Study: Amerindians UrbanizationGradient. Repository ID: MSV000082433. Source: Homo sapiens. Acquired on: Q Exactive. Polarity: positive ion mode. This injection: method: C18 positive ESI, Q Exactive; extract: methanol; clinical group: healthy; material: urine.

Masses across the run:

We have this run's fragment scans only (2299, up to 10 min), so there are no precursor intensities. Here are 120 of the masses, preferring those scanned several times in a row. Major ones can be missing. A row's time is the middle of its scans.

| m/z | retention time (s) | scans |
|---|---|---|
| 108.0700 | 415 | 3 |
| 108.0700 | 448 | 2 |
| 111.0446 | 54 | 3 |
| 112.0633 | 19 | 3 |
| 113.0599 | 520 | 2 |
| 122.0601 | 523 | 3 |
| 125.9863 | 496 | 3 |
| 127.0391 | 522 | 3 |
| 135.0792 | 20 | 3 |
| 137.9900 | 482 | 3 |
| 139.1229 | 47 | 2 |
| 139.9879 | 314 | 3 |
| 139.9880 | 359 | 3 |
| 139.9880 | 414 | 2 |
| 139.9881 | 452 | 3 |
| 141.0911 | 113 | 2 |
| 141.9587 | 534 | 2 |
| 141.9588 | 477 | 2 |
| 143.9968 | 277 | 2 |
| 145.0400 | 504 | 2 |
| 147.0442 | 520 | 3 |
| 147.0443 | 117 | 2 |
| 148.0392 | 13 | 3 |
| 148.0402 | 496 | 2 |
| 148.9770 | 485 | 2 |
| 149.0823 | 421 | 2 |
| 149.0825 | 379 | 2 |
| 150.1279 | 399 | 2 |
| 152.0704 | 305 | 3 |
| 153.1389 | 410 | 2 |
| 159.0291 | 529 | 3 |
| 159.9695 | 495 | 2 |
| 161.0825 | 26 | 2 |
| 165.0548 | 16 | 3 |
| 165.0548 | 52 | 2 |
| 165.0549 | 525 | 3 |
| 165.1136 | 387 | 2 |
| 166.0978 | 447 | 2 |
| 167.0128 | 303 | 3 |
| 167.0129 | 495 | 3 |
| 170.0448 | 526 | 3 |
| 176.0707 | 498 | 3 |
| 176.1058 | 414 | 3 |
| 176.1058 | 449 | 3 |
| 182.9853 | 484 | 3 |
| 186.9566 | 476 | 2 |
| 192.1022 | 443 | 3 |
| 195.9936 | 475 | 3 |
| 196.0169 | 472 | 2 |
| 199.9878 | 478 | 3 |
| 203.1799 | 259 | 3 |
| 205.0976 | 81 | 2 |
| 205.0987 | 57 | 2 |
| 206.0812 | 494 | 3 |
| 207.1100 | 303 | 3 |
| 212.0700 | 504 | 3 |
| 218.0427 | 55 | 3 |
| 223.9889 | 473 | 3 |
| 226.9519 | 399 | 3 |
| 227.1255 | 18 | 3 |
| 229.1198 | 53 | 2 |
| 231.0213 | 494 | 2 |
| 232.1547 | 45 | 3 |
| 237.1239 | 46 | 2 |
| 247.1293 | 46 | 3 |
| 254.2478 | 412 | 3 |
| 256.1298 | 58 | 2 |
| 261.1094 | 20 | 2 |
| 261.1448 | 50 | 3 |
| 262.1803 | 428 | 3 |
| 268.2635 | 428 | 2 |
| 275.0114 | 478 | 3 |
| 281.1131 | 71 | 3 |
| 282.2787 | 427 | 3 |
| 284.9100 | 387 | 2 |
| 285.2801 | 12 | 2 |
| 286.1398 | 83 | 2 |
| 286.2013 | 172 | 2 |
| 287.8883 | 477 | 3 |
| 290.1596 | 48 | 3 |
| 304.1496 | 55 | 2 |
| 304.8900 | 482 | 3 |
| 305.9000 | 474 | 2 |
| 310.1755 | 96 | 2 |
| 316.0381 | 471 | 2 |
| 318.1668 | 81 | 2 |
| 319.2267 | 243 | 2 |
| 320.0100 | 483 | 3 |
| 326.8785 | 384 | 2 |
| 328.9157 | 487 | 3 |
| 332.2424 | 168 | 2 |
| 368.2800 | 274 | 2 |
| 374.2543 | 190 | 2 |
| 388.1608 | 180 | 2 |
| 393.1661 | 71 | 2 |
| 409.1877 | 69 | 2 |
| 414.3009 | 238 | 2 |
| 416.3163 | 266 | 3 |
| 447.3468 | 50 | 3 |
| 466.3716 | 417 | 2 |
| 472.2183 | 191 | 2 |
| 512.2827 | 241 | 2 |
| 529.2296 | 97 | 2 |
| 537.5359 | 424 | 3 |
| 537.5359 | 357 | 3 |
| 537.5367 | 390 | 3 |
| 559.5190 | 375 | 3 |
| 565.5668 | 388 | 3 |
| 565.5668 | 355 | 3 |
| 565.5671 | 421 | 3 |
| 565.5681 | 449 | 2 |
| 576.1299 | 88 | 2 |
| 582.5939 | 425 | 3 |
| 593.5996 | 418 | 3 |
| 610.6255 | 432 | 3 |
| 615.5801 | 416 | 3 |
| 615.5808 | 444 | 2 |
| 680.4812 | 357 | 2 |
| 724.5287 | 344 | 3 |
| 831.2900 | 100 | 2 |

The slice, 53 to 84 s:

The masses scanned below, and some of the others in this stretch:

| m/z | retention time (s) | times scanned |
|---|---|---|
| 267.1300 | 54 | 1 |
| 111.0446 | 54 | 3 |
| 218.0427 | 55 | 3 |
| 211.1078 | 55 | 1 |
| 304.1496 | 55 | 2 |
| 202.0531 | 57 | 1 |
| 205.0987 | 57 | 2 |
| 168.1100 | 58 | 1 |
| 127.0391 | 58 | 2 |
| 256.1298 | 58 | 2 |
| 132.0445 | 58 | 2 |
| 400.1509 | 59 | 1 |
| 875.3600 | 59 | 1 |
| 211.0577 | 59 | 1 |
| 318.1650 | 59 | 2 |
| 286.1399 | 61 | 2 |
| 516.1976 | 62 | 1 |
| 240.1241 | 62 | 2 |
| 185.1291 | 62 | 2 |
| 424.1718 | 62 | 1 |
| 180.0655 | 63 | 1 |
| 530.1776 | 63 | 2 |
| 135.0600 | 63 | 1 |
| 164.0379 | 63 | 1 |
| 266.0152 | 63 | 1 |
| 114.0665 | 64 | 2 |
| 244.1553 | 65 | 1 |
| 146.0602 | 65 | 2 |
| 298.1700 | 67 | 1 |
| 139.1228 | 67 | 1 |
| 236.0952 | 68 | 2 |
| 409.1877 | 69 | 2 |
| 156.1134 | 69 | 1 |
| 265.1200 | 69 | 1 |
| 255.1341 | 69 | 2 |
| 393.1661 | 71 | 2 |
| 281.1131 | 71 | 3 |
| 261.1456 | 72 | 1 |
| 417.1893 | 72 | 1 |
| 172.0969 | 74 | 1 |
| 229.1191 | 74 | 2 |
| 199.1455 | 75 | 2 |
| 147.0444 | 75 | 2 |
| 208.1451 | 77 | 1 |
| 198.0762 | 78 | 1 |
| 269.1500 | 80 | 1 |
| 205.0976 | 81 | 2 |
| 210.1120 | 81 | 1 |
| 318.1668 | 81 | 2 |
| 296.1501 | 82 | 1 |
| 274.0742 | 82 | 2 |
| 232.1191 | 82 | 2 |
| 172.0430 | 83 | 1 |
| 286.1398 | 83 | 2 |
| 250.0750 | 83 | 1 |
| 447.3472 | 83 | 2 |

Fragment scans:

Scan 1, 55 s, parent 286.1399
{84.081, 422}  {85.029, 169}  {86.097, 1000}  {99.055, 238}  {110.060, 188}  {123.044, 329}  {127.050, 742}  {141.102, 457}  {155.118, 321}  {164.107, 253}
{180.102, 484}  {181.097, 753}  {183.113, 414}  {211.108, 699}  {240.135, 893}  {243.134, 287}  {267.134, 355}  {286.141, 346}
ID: Composition C12H20N3O5+; not identified further. A better scan would help confirm this. Confidence 0.95.
Fragment ions: m/z 286.141 precursor | m/z 243.134 C11H19N2O4+ | m/z 240.135 C11H18N3O3+ | m/z 211.108 C10H15N2O3+ | m/z 183.113 C9H15N2O2+ | m/z 181.097 C9H13N2O2+ | m/z 180.102 C10H14NO2+ | m/z 164.107 C10H14NO+ | m/z 155.118 C8H15N2O+ | m/z 141.102 C7H13N2O+ | m/z 127.050 C5H7N2O2+ | m/z 123.044 C7H7O2+ | m/z 110.060 C6H8NO+ | m/z 99.055 C4H7N2O+ | m/z 86.097 C5H12N+ | m/z 85.029 C4H5O2+ | m/z 84.081 C5H10N+

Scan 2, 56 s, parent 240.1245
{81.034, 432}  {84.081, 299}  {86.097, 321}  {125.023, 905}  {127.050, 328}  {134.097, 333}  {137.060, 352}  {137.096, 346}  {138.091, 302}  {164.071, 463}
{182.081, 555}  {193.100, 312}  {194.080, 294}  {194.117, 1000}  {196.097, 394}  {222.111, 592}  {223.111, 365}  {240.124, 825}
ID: Tentative composition C12H18NO4+. A better scan would help confirm this. Confidence 0.75.
Fragment ions: m/z 240.124 precursor | m/z 196.097 C10H14NO3+ | m/z 194.117 C11H16NO2+ | m/z 194.080 C10H12NO3+ | m/z 182.081 C9H12NO3+ | m/z 164.071 C9H10NO2+ | m/z 138.091 C8H12NO+ | m/z 137.096 C9H13O+ | m/z 137.060 C8H9O2+ | m/z 134.097 C9H12N+ | m/z 125.023 C6H5O3+ | m/z 86.097 C5H12N+ | m/z 84.081 C5H10N+ | m/z 81.034 C5H5O+

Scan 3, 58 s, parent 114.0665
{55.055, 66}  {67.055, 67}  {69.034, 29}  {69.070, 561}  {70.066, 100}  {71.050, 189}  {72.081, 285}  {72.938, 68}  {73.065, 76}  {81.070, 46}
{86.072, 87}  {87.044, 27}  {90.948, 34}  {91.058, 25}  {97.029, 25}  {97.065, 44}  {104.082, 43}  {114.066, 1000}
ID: Tentative composition C4H8N3O+. May be an in-source fragment.

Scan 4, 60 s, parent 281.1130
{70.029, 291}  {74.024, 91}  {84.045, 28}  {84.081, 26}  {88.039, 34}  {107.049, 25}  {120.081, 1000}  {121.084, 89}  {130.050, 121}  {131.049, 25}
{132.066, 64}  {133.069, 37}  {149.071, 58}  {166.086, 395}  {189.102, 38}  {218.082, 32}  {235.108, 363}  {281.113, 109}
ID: [M+H]+ of C13H16N2O5; best candidate, uncertain: beta-aspartyl-phenylalanine, NC(CC(=O)NC(Cc1ccccc1)C(=O)O)C(=O)O. Confidence 0.61.
Fragment ions: m/z 281.113 precursor | m/z 235.108 C12H15N2O3+ | m/z 166.086 C9H12NO2+ | m/z 149.071 C8H9N2O+ | m/z 132.066 C5H10NO3+ | m/z 130.050 C5H8NO3+ | m/z 120.081 C8H10N+ | m/z 74.024 C2H4NO2+ | m/z 70.029 C3H4NO+
Chance of each structure for C13H16N2O5 [M+H]+: beta-aspartyl-phenylalanine, NC(CC(=O)NC(Cc1ccccc1)C(=O)O)C(=O)O: 0.61 | Asp-Phe, NC(CC(=O)O)C(=O)NC(Cc1ccccc1)C(=O)O: 0.05 | none of these: 0.34

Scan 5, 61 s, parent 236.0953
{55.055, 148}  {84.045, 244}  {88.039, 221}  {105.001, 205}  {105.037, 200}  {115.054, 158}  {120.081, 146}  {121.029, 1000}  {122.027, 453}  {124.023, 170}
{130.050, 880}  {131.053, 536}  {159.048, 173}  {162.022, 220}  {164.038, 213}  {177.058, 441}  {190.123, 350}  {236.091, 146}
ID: Ion C9H18NO4S+, likely [M+H]+ of C9H17NO4S; structure open. Confidence 0.96. Likely class: Carboxylic acids and derivatives.
Fragment ions: m/z 177.058 C7H13O3S+ | m/z 164.038 C5H10NO3S+ | m/z 162.022 C5H8NO3S+ | m/z 159.048 C7H11O2S+ | m/z 131.053 C6H11OS+ | m/z 130.050 C5H8NO3+ | m/z 122.027 C3H8NO2S+ | m/z 121.029 C7H5O2+ | m/z 120.081 C8H10N+ | m/z 115.054 C9H7+ | m/z 105.037 C4H9OS+ | m/z 105.001 C3H5O2S+ | m/z 88.039 C3H6NO2+ | m/z 84.045 C4H6NO+ | m/z 55.055 C4H7+

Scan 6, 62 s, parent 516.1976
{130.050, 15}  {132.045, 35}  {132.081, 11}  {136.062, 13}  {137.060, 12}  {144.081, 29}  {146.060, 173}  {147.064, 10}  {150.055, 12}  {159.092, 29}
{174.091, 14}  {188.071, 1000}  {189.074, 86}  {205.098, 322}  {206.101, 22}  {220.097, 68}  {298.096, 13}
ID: Ranked ion formulas (unconfirmed): C25H30N3O9+ 0.19.

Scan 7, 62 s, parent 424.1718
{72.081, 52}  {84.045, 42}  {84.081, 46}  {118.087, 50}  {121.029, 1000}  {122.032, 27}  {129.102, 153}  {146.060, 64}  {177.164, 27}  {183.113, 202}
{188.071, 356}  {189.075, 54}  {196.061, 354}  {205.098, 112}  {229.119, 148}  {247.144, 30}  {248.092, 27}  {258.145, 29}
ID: Low-mass fragments fit 118.087 C5H12NO2+, 72.081 C4H10N+. Ranked ion formulas (unconfirmed): C19H26N3O8+ 0.39.

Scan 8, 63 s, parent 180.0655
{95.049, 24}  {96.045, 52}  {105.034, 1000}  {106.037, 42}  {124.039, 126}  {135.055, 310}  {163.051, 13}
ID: C9H9NO3, seen as [M+H]+; assigned to Hippuric acid, O=C(O)CNC(=O)c1ccccc1. Confidence 0.91. Likely class: Benzene and substituted derivatives.
Fragment ions: m/z 124.039 C6H6NO2+ | m/z 105.034 C7H5O+ benzoyl | m/z 96.045 C5H6NO+
Chance of each structure for C9H9NO3 [M+H]+: Hippuric acid, O=C(O)CNC(=O)c1ccccc1: 0.91 | none of these: 0.09

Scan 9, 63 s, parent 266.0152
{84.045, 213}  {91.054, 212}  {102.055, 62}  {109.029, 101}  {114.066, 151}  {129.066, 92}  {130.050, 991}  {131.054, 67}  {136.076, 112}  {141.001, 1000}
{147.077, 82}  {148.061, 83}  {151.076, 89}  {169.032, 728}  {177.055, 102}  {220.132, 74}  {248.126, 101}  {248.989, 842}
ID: Composition C8H12NO5S2+; not identified further. Confidence 0.92.
Fragment ions: m/z 248.989 C8H9O5S2+ | m/z 169.032 C8H9O2S+ | m/z 148.061 C5H10NO4+ | m/z 141.001 C6H5O2S+ | m/z 136.076 C8H10NO+ | m/z 130.050 C5H8NO3+ | m/z 109.029 C6H5O2+ | m/z 102.055 C4H8NO2+ | m/z 91.054 C7H7+ | m/z 84.045 C4H6NO+

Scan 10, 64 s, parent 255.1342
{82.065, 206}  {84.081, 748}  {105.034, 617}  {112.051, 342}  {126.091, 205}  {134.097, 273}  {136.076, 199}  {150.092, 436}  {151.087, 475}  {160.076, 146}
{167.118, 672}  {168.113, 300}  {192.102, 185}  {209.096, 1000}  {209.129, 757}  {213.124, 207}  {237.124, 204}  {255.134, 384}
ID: Ion C12H19N2O4+, likely [M+H]+ of C12H18N2O4; structure open. Confidence 0.75.
Fragment ions: m/z 255.134 precursor | m/z 237.124 C12H17N2O3+ | m/z 213.124 C10H17N2O3+ | m/z 209.129 C11H17N2O2+ | m/z 192.102 C11H14NO2+ | m/z 167.118 C9H15N2O+ | m/z 160.076 C10H10NO+ | m/z 151.087 C8H11N2O+ | m/z 150.092 C9H12NO+ | m/z 136.076 C8H10NO+ | m/z 134.097 C9H12N+ | m/z 126.091 C7H12NO+ | m/z 105.034 C7H5O+ | m/z 84.081 C5H10N+ | m/z 82.065 C5H8N+
Chance of each structure for C12H18N2O4 [M+H]+: CC#CC(=O)NCCCCC(NC(C)=O)C(=O)O (in silico): 0.12 | 2-acetamido-6-(5-oxo-2H-pyrrol-1-yl)hexanoic acid, CC(=O)NC(CCCCN1CC=CC1=O)C(=O)O: 0.09 | none of these: 0.79

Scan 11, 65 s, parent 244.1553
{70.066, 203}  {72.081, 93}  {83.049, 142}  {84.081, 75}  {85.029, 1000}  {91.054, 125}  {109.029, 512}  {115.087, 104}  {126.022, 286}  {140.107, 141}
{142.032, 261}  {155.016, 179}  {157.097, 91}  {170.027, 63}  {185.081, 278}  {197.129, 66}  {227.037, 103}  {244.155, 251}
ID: acylcarnitine; CAR 5:1; C12H21NO4; [M+H]+.
Fragment ions: m/z 244.155 precursor | m/z 185.081 C9H13O4+ | m/z 140.107 C8H14NO+ | m/z 109.029 C6H5O2+ | m/z 91.054 C7H7+ | m/z 85.029 C4H5O2+ | m/z 84.081 C5H10N+ | m/z 83.049 C5H7O+ | m/z 72.081 C4H10N+ | m/z 70.066 C4H8N+

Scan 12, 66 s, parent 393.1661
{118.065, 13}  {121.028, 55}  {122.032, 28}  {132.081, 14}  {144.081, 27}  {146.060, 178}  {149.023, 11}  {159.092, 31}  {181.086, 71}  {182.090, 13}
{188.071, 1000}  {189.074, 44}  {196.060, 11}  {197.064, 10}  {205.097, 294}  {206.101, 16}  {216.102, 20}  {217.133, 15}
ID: Ranked ion formulas (unconfirmed): C19H25N2O7+ 0.66. If right, neutral C19H24N2O7, [M+H]+. Assuming C19H25N2O7+: fragment formulas: 205.097 C11H13N2O2+, 188.071 C11H10NO2+, 181.086 C10H13O3+, 146.060 C9H8NO+, 121.028 C7H5O2+.

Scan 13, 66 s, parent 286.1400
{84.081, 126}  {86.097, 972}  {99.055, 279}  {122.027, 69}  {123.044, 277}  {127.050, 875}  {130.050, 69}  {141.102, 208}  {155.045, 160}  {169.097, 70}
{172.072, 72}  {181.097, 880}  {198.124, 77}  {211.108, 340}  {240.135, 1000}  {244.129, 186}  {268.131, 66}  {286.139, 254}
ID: Composition C12H20N3O5+; not identified further. Confidence 1.00. Likely class: Carboxylic acids and derivatives.
Fragment ions: m/z 286.139 precursor | m/z 268.131 C12H18N3O4+ | m/z 244.129 C10H18N3O4+ | m/z 240.135 C11H18N3O3+ | m/z 211.108 C10H15N2O3+ | m/z 198.124 C9H16N3O2+ | m/z 181.097 C9H13N2O2+ | m/z 172.072 C6H10N3O3+ | m/z 169.097 C8H13N2O2+ | m/z 155.045 C6H7N2O3+ | m/z 141.102 C7H13N2O+ | m/z 130.050 C5H8NO3+ | m/z 127.050 C5H7N2O2+ | m/z 123.044 C7H7O2+ | m/z 99.055 C4H7N2O+ | m/z 86.097 C5H12N+ | m/z 84.081 C5H10N+

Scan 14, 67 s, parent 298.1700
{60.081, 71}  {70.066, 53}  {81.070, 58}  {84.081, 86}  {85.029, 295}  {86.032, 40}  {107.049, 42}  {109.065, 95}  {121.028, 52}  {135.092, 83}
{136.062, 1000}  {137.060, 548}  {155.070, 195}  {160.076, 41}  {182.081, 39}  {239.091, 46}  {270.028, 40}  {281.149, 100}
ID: Low-mass fragments fit 135.092 C8H11N2+, 85.029 C4H5O2+, 84.081 C5H10N+, 81.070 C6H9+, 70.066 C4H8N+, 60.081 C3H10N+. Often a marker: 85.029 (the acylcarnitine marker); isomers are possible.

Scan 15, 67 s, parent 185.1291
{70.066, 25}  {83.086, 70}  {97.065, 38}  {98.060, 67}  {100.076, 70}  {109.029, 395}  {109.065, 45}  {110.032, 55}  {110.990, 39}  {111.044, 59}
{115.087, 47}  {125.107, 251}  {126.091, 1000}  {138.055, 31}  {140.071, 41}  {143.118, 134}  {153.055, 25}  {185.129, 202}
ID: [M+H]+ of C9H16N2O2; best candidate, uncertain: N-[3-(2-oxopyrrolidin-1-yl)propyl]acetamide, CC(=O)NCCCN1CCCC1=O. Confidence 0.52.
Fragment ions: m/z 185.129 precursor | m/z 143.118 C7H15N2O+ | m/z 140.071 C7H10NO2+ | m/z 126.091 C7H12NO+ | m/z 125.107 C7H13N2+ | m/z 115.087 C5H11N2O+ | m/z 111.044 C6H7O2+ | m/z 109.065 C7H9O+ | m/z 100.076 C5H10NO+ | m/z 98.060 C5H8NO+ | m/z 83.086 C6H11+
Chance of each structure for C9H16N2O2 [M+H]+: N-[3-(2-oxopyrrolidin-1-yl)propyl]acetamide, CC(=O)NCCCN1CCCC1=O: 0.52 | none of these: 0.48

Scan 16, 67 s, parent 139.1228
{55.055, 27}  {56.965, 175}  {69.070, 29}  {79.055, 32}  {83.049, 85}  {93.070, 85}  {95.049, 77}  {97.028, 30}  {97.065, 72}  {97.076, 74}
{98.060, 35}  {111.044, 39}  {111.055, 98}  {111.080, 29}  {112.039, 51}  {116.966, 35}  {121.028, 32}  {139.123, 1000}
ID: Tentative composition C8H15N2+. This ion alone may not settle the call.

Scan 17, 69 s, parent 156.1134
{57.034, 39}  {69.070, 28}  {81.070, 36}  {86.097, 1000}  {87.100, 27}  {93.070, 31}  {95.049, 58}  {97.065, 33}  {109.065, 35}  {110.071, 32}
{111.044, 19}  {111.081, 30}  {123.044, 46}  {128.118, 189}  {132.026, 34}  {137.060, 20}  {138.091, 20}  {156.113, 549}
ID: Ion C7H14N3O+, likely [M+H]+ of C7H13N3O; structure open. Confidence 0.92.
Fragment ions: m/z 156.113 precursor | m/z 128.118 C6H14N3+ | m/z 95.049 C6H7O+ | m/z 86.097 C5H12N+
Chance of each structure for C7H13N3O [M+H]+: 2-amino-4,4-diethyl-1H-imidazol-5-one, CCC1(CC)N=C(N)NC1=O: 0.18 | 2-amino-4-butyl-1,4-dihydroimidazol-5-one, CCCCC1N=C(N)NC1=O: 0.14 | 2-amino-4-(2-methylpropyl)-1,4-dihydroimidazol-5-one, CC(C)CC1N=C(N)NC1=O: 0.10 | none of these: 0.58

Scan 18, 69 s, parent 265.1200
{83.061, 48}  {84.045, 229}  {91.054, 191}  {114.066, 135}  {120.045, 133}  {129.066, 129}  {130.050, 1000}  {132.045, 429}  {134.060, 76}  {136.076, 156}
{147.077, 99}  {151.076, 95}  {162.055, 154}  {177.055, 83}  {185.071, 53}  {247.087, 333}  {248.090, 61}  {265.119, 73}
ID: Ion C13H17N2O4+, likely [M+H]+ of C13H16N2O4; structure open. Confidence 0.77.
Fragment ions: m/z 265.119 precursor | m/z 185.071 C11H9N2O+ | m/z 177.055 C10H9O3+ | m/z 162.055 C9H8NO2+ | m/z 151.076 C9H11O2+ | m/z 147.077 C5H11N2O3+ | m/z 136.076 C8H10NO+ | m/z 134.060 C8H8NO+ | m/z 132.045 C8H6NO+ | m/z 130.050 C5H8NO3+ | m/z 129.066 C5H9N2O2+ | m/z 120.045 C7H6NO+ | m/z 91.054 C7H7+ | m/z 84.045 C4H6NO+ | m/z 83.061 C4H7N2+
Chance of each structure for C13H16N2O4 [M+H]+: Phenylacetylglutamine, NC(=O)CCC(NC(=O)Cc1ccccc1)C(=O)O: 0.10 | none of these: 0.90

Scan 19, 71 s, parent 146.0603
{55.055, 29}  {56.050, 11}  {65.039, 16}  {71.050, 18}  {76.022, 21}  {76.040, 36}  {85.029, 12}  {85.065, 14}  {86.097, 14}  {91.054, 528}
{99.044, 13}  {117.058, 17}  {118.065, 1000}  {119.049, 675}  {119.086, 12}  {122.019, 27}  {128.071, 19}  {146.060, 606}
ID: Composition C9H8NO+; not identified further. A better scan would help confirm this. Confidence 0.98.
Fragment ions: m/z 146.060 precursor | m/z 119.049 C8H7O+ | m/z 118.065 C8H8N+ | m/z 91.054 C7H7+

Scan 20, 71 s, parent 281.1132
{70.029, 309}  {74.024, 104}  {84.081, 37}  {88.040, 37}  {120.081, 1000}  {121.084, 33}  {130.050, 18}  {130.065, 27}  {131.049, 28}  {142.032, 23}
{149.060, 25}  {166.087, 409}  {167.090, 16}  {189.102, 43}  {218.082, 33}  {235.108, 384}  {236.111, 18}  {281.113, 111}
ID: [M+H]+ of C13H16N2O5; best candidate, uncertain: beta-aspartyl-phenylalanine, NC(CC(=O)NC(Cc1ccccc1)C(=O)O)C(=O)O. Confidence 0.62.
Fragment ions: m/z 281.113 precursor | m/z 235.108 C12H15N2O3+ | m/z 189.102 C11H13N2O+ | m/z 166.087 C9H12NO2+ | m/z 120.081 C8H10N+ | m/z 74.024 C2H4NO2+ | m/z 70.029 C3H4NO+
Chance of each structure for C13H16N2O5 [M+H]+: beta-aspartyl-phenylalanine, NC(CC(=O)NC(Cc1ccccc1)C(=O)O)C(=O)O: 0.62 | Asp-Phe, NC(CC(=O)O)C(=O)NC(Cc1ccccc1)C(=O)O: 0.05 | none of these: 0.33

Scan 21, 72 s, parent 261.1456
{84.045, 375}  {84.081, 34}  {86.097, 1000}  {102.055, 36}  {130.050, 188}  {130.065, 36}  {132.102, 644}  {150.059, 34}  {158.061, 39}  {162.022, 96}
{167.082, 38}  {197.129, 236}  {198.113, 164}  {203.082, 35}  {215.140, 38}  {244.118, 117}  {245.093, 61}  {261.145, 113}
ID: Tentative: gamma-Glutamylleucine (C11H20N2O5, [M+H]+), CC(C)CC(N=C(O)CCC(N)C(=O)O)C(=O)O, or a close isomer. Belongs to Organic acids and derivatives / Carboxylic acids and derivatives.
Fragment ions: m/z 261.145 precursor | m/z 244.118 C11H18NO5+ | m/z 198.113 C10H16NO3+ | m/z 132.102 C6H14NO2+ | m/z 130.050 C5H8NO3+ | m/z 102.055 C4H8NO2+ | m/z 86.097 C5H12N+ | m/z 84.045 C4H6NO+

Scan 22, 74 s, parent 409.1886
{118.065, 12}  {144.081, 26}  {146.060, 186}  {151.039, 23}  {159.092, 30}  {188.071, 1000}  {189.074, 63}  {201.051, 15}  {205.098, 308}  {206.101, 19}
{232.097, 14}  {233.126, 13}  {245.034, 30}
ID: Composition C22H25N4O4+; not identified further. Confidence 0.99. Likely class: Indoles and derivatives.
Fragment ions: m/z 205.098 C11H13N2O2+ | m/z 188.071 C11H10NO2+ | m/z 146.060 C9H8NO+

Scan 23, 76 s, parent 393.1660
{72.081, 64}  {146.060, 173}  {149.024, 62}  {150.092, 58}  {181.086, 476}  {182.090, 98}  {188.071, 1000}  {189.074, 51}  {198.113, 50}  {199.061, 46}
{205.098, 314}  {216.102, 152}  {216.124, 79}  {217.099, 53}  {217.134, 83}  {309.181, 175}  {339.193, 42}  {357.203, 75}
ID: Tentative composition C19H25N2O7+. Confidence 0.59.
Fragment ions: m/z 309.181 C16H25N2O4+ | m/z 217.134 C13H17N2O+ | m/z 216.124 C10H18NO4+ | m/z 216.102 C13H14NO2+ | m/z 205.098 C11H13N2O2+ | m/z 199.061 C9H11O5+ | m/z 198.113 C10H16NO3+ | m/z 188.071 C11H10NO2+ | m/z 181.086 C10H13O3+ | m/z 150.092 C9H12NO+ | m/z 149.024 C8H5O3+ | m/z 146.060 C9H8NO+ | m/z 72.081 C4H10N+

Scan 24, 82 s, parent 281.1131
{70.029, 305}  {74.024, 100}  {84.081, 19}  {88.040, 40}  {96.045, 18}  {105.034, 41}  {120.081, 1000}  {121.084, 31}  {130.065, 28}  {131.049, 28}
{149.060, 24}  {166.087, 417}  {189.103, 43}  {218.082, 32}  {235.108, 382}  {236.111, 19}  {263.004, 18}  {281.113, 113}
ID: [M+H]+ of C13H16N2O5; best candidate, uncertain: beta-aspartyl-phenylalanine, NC(CC(=O)NC(Cc1ccccc1)C(=O)O)C(=O)O. Confidence 0.62.
Fragment ions: m/z 281.113 precursor | m/z 235.108 C12H15N2O3+ | m/z 189.103 C11H13N2O+ | m/z 166.087 C9H12NO2+ | m/z 120.081 C8H10N+ | m/z 105.034 C7H5O+ | m/z 88.040 C3H6NO2+ | m/z 74.024 C2H4NO2+ | m/z 70.029 C3H4NO+
Chance of each structure for C13H16N2O5 [M+H]+: beta-aspartyl-phenylalanine, NC(CC(=O)NC(Cc1ccccc1)C(=O)O)C(=O)O: 0.62 | Asp-Phe, NC(CC(=O)O)C(=O)NC(Cc1ccccc1)C(=O)O: 0.05 | none of these: 0.33

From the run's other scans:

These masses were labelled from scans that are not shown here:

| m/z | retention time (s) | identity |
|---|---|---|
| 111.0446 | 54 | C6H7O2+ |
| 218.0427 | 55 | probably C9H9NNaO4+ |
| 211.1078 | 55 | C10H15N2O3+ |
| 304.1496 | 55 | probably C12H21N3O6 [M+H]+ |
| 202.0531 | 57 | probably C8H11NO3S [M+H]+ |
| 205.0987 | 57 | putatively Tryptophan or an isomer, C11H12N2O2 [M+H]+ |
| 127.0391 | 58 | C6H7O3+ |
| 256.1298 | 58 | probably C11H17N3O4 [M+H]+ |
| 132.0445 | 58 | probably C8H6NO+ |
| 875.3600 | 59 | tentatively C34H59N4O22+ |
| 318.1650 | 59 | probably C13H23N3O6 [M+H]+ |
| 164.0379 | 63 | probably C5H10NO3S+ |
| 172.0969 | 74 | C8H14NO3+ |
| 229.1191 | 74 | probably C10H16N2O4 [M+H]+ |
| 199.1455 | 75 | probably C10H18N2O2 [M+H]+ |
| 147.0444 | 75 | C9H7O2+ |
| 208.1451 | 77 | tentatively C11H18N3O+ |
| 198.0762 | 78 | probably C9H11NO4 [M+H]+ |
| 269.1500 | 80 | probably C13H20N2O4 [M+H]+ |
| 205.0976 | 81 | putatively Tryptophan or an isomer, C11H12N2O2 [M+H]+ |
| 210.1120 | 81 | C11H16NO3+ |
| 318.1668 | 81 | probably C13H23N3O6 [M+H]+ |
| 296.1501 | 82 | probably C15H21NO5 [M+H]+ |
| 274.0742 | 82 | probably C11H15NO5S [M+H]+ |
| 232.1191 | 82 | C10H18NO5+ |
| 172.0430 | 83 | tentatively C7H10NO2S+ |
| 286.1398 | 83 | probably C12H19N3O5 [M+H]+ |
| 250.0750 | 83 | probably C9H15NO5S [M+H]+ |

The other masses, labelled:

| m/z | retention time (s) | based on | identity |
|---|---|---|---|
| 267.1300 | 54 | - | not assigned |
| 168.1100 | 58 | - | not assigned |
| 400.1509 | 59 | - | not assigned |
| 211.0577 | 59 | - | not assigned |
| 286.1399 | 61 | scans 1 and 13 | probably C12H20N3O5+ |
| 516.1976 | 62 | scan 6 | not assigned |
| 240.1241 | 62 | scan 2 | tentatively C12H18NO4+ |
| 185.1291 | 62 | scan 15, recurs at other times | tentatively N-[3-(2-oxopyrrolidin-1-yl)propyl]acetamide, C9H16N2O2 [M+H]+ (perhaps background, or a peak's tail) |
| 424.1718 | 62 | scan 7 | not assigned |
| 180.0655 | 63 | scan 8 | Hippuric acid, C9H9NO3 [M+H]+ |
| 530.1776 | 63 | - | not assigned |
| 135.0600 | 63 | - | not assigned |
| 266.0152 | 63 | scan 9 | C8H12NO5S2+ |
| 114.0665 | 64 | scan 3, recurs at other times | tentatively C4H8N3O+ (perhaps background, or a peak's tail) |
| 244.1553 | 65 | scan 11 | CAR 5:1, C12H21NO4 [M+H]+ |
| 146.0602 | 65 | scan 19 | probably C9H8NO+ |
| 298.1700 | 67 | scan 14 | not assigned |
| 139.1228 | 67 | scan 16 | tentatively C8H15N2+ |
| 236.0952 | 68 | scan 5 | probably C9H17NO4S [M+H]+ |
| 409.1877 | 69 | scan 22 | C22H25N4O4+ |
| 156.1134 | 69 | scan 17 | probably C7H13N3O [M+H]+ |
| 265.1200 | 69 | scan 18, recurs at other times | probably C13H16N2O4 [M+H]+ (perhaps background, or a peak's tail) |
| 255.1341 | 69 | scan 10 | probably C12H18N2O4 [M+H]+ |
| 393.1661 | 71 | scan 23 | tentatively C19H25N2O7+ |
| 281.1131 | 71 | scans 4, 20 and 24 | tentatively beta-aspartyl-phenylalanine, C13H16N2O5 [M+H]+ |
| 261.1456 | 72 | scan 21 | tentatively gamma-Glutamylleucine or an isomer, C11H20N2O5 [M+H]+ |
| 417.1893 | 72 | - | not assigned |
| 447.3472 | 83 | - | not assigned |